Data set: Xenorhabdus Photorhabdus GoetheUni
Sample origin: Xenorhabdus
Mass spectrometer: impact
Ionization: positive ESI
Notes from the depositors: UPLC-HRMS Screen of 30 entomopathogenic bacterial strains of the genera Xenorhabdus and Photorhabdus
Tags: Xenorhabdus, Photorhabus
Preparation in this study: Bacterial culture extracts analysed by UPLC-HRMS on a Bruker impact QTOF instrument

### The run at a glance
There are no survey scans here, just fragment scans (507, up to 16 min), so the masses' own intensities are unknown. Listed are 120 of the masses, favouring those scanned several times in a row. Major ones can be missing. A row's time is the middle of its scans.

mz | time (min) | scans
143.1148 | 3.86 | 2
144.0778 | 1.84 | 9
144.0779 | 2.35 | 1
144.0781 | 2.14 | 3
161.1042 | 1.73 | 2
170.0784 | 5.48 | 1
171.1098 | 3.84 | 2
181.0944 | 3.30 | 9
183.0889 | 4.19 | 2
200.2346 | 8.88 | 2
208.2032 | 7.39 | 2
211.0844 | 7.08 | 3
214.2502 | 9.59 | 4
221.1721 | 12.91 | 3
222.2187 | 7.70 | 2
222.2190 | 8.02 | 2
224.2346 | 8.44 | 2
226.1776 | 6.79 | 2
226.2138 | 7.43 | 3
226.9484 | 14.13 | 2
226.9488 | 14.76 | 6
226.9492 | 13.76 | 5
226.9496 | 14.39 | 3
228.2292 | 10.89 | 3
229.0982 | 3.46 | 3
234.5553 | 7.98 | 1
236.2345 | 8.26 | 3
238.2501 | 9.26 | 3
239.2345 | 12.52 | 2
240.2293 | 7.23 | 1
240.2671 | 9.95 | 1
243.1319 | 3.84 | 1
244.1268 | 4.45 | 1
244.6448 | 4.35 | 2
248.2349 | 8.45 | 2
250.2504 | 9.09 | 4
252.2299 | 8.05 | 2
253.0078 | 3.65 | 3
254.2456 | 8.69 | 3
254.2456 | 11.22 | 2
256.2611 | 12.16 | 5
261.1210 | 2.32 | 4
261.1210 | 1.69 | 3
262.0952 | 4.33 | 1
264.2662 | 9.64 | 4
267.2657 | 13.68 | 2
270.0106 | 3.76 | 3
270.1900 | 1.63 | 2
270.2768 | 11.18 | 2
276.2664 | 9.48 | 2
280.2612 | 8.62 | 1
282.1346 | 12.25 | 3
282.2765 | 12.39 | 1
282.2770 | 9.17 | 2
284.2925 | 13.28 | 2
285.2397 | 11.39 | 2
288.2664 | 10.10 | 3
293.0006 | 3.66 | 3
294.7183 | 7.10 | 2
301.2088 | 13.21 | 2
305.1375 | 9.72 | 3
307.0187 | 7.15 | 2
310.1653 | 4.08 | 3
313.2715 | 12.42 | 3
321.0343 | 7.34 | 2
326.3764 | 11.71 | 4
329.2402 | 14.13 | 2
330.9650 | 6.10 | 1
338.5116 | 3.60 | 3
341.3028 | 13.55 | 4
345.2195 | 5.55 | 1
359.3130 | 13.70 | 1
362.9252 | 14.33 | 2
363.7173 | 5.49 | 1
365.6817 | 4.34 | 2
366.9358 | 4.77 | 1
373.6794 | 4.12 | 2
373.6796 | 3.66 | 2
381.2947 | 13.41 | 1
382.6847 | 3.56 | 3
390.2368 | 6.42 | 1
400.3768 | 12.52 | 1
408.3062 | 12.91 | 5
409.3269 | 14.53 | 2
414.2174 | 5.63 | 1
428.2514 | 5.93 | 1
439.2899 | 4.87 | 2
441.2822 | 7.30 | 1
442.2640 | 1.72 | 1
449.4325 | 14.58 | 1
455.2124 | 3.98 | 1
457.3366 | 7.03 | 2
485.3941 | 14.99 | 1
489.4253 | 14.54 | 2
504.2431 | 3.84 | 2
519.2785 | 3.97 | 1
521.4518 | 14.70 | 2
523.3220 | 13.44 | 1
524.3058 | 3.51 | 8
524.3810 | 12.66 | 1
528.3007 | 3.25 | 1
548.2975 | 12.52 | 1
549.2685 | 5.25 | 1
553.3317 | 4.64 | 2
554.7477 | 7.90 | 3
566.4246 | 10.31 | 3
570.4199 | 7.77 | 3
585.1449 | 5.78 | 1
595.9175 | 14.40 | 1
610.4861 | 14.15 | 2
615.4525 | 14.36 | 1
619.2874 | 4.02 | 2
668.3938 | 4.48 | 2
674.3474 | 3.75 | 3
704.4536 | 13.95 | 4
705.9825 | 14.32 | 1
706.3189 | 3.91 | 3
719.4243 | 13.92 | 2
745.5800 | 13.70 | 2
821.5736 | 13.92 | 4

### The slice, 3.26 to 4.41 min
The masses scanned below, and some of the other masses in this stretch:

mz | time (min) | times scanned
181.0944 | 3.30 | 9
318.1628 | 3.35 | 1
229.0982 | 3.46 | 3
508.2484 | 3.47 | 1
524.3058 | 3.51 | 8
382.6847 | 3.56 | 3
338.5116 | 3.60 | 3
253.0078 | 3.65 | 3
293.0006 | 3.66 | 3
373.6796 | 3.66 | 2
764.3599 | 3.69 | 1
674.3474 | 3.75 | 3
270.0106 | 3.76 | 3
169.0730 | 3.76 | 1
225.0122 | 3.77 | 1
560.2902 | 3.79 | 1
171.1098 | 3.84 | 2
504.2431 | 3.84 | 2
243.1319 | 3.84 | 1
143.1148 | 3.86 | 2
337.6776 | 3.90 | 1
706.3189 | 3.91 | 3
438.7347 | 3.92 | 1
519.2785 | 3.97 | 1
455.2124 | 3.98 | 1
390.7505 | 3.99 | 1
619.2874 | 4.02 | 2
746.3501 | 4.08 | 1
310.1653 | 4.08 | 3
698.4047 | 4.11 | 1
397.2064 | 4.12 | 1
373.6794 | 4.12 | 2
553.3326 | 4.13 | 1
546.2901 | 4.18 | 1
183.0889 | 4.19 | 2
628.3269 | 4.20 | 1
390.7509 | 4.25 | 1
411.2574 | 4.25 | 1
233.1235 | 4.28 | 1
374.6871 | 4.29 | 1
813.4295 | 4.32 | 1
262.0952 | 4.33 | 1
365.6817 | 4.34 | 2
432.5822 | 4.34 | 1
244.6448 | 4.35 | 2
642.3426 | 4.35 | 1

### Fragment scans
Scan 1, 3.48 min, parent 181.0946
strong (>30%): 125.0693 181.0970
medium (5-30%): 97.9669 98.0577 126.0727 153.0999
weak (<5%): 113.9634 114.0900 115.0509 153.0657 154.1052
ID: Ion formula probably C9H13N2O2+. This scan alone may not settle the call. (p = 0.88).
Peak formulas, by exact mass:
181.0970 precursor
153.0999 C8H13N2O+
125.0693 C6H9N2O+
98.0577 C5H8NO+

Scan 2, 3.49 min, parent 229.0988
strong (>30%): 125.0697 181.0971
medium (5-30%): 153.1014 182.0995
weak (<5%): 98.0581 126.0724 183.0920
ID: Composition C10H17N2O2S+; not identified further.

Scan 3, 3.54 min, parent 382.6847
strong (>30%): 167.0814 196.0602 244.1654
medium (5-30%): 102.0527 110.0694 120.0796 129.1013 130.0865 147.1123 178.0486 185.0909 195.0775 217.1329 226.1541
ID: By mass alone: 130.0865 C6H12NO2+, 102.0527 C4H8NO2+. No confident formula. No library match.

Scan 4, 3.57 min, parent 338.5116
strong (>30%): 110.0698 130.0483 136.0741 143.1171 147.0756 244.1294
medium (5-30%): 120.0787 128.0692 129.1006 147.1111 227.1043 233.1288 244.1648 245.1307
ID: No confident formula. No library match.

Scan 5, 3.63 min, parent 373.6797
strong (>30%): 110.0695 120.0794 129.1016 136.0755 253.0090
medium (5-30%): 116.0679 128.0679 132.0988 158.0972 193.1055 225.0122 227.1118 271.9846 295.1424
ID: By mass alone: 116.0679 C5H10NO2+. No confident formula. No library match.

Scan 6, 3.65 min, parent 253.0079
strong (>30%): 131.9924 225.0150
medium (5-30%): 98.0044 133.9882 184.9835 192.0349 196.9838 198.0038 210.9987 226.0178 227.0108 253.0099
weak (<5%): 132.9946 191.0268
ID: Ranked ion formulas (unconfirmed): C10H9N2O2S2+, score 0.37. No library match.

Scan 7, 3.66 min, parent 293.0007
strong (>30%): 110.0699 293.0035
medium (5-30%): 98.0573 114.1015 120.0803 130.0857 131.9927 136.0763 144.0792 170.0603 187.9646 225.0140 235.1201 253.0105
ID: No confident formula. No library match.

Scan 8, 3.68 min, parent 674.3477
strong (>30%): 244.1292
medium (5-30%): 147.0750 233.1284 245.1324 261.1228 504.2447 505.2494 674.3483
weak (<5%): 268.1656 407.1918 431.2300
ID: Tentatively CC(N)C(=O)NC(C(=O)N1CCCC1C(=O)NC(Cc1ccc(O)cc1)C(=O)N1CCCC1C(=O)NC(CCC(N)=O)C(=O)O)C(C)C or a related isomer (C32H47N7O9, [M+H]+). (p = 0.51).
Peak formulas, by exact mass:
674.3483 precursor
147.0750 C5H11N2O3+

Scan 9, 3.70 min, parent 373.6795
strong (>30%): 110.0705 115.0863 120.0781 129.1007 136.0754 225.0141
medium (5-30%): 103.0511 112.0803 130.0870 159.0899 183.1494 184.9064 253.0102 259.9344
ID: By mass alone: 115.0863 C5H11N2O+. No confident formula. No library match.

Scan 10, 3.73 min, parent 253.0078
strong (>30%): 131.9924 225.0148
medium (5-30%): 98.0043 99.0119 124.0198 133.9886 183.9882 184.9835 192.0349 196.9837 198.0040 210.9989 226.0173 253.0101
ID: Ranked ion formulas (unconfirmed): C10H9N2O2S2+, score 0.24. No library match.

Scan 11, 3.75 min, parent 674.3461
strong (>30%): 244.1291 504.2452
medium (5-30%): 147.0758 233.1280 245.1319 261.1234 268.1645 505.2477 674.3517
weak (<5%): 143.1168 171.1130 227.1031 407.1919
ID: Tentatively CC(N)C(=O)NC(C(=O)N1CCCC1C(=O)NC(Cc1ccc(O)cc1)C(=O)N1CCCC1C(=O)NC(CCC(N)=O)C(=O)O)C(C)C or a related isomer (C32H47N7O9, [M+H]+). (p = 0.51).
Peak formulas, by exact mass:
674.3517 precursor
147.0758 C5H11N2O3+

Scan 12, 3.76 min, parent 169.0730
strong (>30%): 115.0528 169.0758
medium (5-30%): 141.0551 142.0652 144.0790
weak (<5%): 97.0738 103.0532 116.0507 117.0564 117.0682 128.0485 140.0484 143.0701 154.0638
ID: Tentatively Norharman, c1ccc2c(c1)[nH]c1cnccc12 (C11H8N2, [M+H]+). (p = 0.54). Likely class: Indoles and derivatives.
Peak formulas, by exact mass:
169.0758 precursor
142.0652 C10H8N+
140.0484 C10H6N+
128.0485 C9H6N+
115.0528 C9H7+
103.0532 C8H7+
Candidates for C11H8N2 [M+H]+, with the chance of each:
0.54 Norharman, c1ccc2c(c1)[nH]c1cnccc12
0.05 5-Carboline, c1ccc2c(c1)[nH]c1ccncc12
0.41 none of these

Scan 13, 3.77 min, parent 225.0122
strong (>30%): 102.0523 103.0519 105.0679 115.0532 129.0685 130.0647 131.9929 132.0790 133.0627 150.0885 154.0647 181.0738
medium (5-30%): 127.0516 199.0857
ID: No confident formula. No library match.

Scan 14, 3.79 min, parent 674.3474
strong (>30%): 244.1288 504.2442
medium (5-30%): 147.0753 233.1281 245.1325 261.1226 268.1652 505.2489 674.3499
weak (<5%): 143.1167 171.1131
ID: Tentatively CC(N)C(=O)NC(C(=O)N1CCCC1C(=O)NC(Cc1ccc(O)cc1)C(=O)N1CCCC1C(=O)NC(CCC(N)=O)C(=O)O)C(C)C or a related isomer (C32H47N7O9, [M+H]+). (p = 0.51).
Peak formulas, by exact mass:
674.3499 precursor
147.0753 C5H11N2O3+

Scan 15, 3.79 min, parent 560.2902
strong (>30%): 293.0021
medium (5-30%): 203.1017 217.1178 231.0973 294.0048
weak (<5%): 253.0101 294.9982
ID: Composition C24H42N5O10+; not identified further. (p = 0.98). Likely class: Polypeptides. This scan alone may not settle the call.
Peak formulas, by exact mass:
203.1017 C8H15N2O4+

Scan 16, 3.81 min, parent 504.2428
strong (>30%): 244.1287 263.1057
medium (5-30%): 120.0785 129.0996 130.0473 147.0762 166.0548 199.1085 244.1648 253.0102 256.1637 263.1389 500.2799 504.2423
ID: Likely formula C24H33N5O7 ([M+H]+, ion C24H34N5O7+). (p = 0.92). Likely class: Polypeptides. This scan alone may not settle the call.
Peak formulas, by exact mass:
504.2423 precursor
263.1057 C18H15O2+
256.1637 C12H22N3O3+
147.0762 C5H11N2O3+
120.0785 C8H10N+
Candidates for C24H33N5O7 [M+H]+, with the chance of each:
0.19 NC(=O)CCC(NC(=O)C1CCCN1C(=O)C(Cc1ccc(O)cc1)NC(=O)C1CCCN1)C(=O)O (in silico)
0.81 none of these

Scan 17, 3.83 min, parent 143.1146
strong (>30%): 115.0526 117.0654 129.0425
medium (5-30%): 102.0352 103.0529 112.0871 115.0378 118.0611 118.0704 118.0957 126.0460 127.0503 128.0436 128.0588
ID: No confident formula. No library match.

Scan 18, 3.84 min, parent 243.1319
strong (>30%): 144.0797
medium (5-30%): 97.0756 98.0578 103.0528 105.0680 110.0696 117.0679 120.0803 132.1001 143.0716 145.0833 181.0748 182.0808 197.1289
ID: Likely formula C11H18N2O4 ([M+H]+, ion C11H19N2O4+). This scan alone may not settle the call. (p = 0.78).
Peak formulas, by exact mass:
182.0808 C9H12NO3+
144.0797 C10H10N+
132.1001 C6H14NO2+
120.0803 C8H10N+
117.0679 C9H9+
105.0680 C8H9+
103.0528 C8H7+
98.0578 C5H8NO+
97.0756 C5H9N2+
Candidates for C11H18N2O4 [M+H]+, with the chance of each:
0.09 Pyroglutamylleucine, CC(C)CC(NC(=O)C1CCC(=O)N1)C(=O)O
0.04 CC(C)CC1NC(=O)C(CCC(=O)O)NC1=O
0.87 none of these

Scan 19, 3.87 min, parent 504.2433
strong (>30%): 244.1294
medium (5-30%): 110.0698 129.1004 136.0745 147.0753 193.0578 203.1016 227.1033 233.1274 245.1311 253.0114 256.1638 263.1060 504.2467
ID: Likely formula C24H33N5O7 ([M+H]+, ion C24H34N5O7+). (p = 0.84). Likely class: Polypeptides. This scan alone may not settle the call.
Peak formulas, by exact mass:
263.1060 C18H15O2+
256.1638 C12H22N3O3+
233.1274 C13H17N2O2+
227.1033 C15H15O2+
203.1016 C8H15N2O4+
193.0578 C9H9N2O3+
147.0753 C5H11N2O3+
136.0745 C8H10NO+
129.1004 C6H13N2O+
110.0698 C5H8N3+
Candidates for C24H33N5O7 [M+H]+, with the chance of each:
0.17 NC(=O)CCC(NC(=O)C1CCCN1C(=O)C(Cc1ccc(O)cc1)NC(=O)C1CCCN1)C(=O)O (in silico)
0.83 none of these

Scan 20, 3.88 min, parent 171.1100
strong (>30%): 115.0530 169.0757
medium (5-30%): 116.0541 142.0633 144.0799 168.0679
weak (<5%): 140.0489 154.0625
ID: Ion formula probably C8H15N2O2+. Much of the strong signal is not assigned to this ion.

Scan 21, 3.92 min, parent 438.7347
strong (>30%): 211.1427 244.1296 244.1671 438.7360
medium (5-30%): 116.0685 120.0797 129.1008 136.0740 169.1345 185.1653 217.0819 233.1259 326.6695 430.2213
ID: By mass alone: 116.0685 C5H10NO2+. No confident formula. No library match.

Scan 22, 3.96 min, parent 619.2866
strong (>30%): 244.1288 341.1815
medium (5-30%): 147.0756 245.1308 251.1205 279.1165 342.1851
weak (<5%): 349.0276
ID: Likely formula C29H42N6O7S ([M+H]+, ion C29H43N6O7S+). (p = 0.91). Likely class: Polypeptides. This scan alone may not settle the call.
Peak formulas, by exact mass:
147.0756 C5H11N2O3+
Candidates for C29H42N6O7S [M+H]+, with the chance of each:
0.20 CSCCC(N)C(=O)NC(Cc1ccccc1)C(=O)N1CCCC1C(=O)N1CCCC1C(=O)NC(CCC(N)=O)C(=O)O (in silico)
0.80 none of these

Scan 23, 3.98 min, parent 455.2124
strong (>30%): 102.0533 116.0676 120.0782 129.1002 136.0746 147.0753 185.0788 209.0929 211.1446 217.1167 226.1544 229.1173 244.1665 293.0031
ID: Ion formula probably C20H31N4O8+. This scan alone may not settle the call. (p = 0.85).
Peak formulas, by exact mass:
244.1665 C16H22NO+
229.1173 C10H17N2O4+
217.1167 C9H17N2O4+
211.1446 C16H19+
209.0929 C15H13O+
147.0753 C5H11N2O3+
136.0746 C8H10NO+
129.1002 C6H13N2O+
120.0782 C8H10N+
102.0533 C4H8NO2+

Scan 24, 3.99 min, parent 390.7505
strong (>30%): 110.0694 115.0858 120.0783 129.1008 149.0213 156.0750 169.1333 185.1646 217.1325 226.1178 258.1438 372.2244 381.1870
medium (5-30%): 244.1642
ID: By mass alone: 115.0858 C5H11N2O+. No confident formula. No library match.

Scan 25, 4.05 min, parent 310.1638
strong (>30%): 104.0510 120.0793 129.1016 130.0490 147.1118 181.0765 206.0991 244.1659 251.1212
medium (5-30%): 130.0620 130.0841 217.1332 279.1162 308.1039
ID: No confident formula. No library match.

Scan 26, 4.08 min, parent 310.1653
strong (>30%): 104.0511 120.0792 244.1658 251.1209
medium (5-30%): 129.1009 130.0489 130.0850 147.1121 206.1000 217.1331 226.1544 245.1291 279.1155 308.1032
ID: No confident formula. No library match.

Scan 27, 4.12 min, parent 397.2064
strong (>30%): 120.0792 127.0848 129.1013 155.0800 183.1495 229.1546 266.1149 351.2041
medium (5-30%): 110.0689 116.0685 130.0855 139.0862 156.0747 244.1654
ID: Likely formula C18H28N4O6 ([M+H]+, ion C18H29N4O6+). (p = 0.71).
Peak formulas, by exact mass:
266.1149 C17H16NO2+
183.1495 C10H19N2O+
156.0747 C6H10N3O2+
155.0800 C7H11N2O2+
139.0862 C7H11N2O+
130.0855 C6H12NO2+
129.1013 C6H13N2O+
127.0848 C6H11N2O+
120.0792 C8H10N+
116.0685 C5H10NO2+
110.0689 C5H8N3+

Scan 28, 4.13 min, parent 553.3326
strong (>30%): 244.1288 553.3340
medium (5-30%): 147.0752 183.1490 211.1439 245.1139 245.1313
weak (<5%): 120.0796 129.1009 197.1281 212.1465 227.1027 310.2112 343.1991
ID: Tentatively CC(C)CC(N)C(=O)N1CCCC1C(=O)NC(C(=O)N1CCCC1C(=O)NC(CCC(N)=O)C(=O)O)C(C)C or a related isomer (C26H44N6O7, [M+H]+). (p = 0.53).
Peak formulas, by exact mass:
553.3340 precursor
183.1490 C10H19N2O+
147.0752 C5H11N2O3+

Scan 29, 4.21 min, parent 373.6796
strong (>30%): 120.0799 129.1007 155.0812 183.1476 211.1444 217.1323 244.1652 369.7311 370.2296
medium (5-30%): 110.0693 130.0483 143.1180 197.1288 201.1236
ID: By mass alone: 143.1180 C7H15N2O+. No confident formula. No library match.

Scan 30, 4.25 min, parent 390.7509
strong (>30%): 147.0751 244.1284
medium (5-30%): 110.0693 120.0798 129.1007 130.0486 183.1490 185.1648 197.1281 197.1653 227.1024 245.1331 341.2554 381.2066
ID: No confident formula. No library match.

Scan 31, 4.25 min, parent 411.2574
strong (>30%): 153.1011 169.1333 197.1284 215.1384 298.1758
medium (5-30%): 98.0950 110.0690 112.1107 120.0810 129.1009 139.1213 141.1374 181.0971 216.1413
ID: Likely formula C20H34N4O5 ([M+H]+, ion C20H35N4O5+). (p = 0.84).
Peak formulas, by exact mass:
215.1384 C10H19N2O3+
181.0971 C9H13N2O2+
169.1333 C9H17N2O+
153.1011 C8H13N2O+
141.1374 C8H17N2+
139.1213 C8H15N2+
129.1009 C6H13N2O+
120.0810 C8H10N+
112.1107 C7H14N+
110.0690 C5H8N3+
98.0950 C6H12N+

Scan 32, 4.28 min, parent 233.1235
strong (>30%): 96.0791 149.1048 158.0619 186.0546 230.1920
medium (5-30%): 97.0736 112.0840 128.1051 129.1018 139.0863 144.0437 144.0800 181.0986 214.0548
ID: Tentatively Cyclo(proline-leucine), CC(C)CC1NC(=O)C2CCCN2C1=O or a related isomer (C11H18N2O2, [M+Na]+). Another ion of the same compound would help confirm this. (p = 0.51).
Peak formulas, by exact mass:
144.0800 C10H10N+
139.0863 C7H11N2O+
129.1018 C6H13N2O+
128.1051 C7H14NO+

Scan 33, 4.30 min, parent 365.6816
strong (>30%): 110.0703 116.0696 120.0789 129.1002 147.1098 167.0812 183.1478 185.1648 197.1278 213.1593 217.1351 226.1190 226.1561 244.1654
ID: By mass alone: 147.1098 C6H15N2O2+, 116.0696 C5H10NO2+. No confident formula. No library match.

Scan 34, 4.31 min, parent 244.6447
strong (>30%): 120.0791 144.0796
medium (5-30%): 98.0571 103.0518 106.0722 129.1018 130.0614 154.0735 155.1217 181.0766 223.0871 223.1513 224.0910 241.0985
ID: No confident formula. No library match.

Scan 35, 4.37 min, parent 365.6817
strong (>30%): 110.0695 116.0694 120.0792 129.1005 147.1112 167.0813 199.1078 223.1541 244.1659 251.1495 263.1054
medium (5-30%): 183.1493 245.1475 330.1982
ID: By mass alone: 116.0694 C5H10NO2+. No confident formula. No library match.

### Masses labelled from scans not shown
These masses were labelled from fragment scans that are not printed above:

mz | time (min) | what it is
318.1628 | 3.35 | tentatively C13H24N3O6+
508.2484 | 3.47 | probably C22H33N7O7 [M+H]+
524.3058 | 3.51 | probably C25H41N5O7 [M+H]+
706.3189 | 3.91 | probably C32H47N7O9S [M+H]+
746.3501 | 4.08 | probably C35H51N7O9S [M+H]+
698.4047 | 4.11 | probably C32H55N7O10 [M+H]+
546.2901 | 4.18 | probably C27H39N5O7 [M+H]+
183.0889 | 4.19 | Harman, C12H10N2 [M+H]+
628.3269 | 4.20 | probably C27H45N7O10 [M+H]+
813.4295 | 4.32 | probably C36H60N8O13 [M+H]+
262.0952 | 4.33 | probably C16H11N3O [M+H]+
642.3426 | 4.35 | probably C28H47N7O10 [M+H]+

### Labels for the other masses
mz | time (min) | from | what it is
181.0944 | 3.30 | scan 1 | tentatively C9H13N2O2+
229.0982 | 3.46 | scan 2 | probably C10H17N2O2S+
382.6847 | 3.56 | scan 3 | no label
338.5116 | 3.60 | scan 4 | no label
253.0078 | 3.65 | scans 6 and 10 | no label
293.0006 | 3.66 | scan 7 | no label
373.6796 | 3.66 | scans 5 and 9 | no label
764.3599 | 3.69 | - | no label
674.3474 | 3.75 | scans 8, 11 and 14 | tentatively CC(N)C(=O)NC(C(=O)N1CCCC1C(=O)NC(Cc1ccc(O)cc1)C(=O)N1CCCC1C(=O)NC(CCC(N)=O)C(=O)O)C(C)C or an isomer, C32H47N7O9 [M+H]+
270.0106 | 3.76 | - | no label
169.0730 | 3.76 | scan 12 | tentatively Norharman, C11H8N2 [M+H]+
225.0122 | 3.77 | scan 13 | no label
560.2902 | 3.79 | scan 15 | probably C24H42N5O10+
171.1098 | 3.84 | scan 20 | tentatively C8H15N2O2+ (the spectrum may be mixed)
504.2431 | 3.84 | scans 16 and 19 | probably C24H33N5O7 [M+H]+
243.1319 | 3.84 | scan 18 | probably C11H18N2O4 [M+H]+
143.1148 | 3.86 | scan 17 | no label
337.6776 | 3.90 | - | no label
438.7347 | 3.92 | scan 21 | no label
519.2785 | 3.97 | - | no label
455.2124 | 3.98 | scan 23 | tentatively C20H31N4O8+
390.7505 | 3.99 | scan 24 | no label
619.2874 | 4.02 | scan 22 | probably C29H42N6O7S [M+H]+
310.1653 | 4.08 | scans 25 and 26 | no label
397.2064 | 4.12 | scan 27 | probably C18H28N4O6 [M+H]+
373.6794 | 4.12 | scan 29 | no label
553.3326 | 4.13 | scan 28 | tentatively CC(C)CC(N)C(=O)N1CCCC1C(=O)NC(C(=O)N1CCCC1C(=O)NC(CCC(N)=O)C(=O)O)C(C)C or an isomer, C26H44N6O7 [M+H]+
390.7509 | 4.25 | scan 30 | no label
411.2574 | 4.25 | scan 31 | probably C20H34N4O5 [M+H]+
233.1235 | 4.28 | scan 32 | tentatively Cyclo(proline-leucine) or an isomer, C11H18N2O2 [M+Na]+
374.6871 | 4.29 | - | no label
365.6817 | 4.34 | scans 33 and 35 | no label
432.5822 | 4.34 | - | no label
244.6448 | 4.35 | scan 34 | no label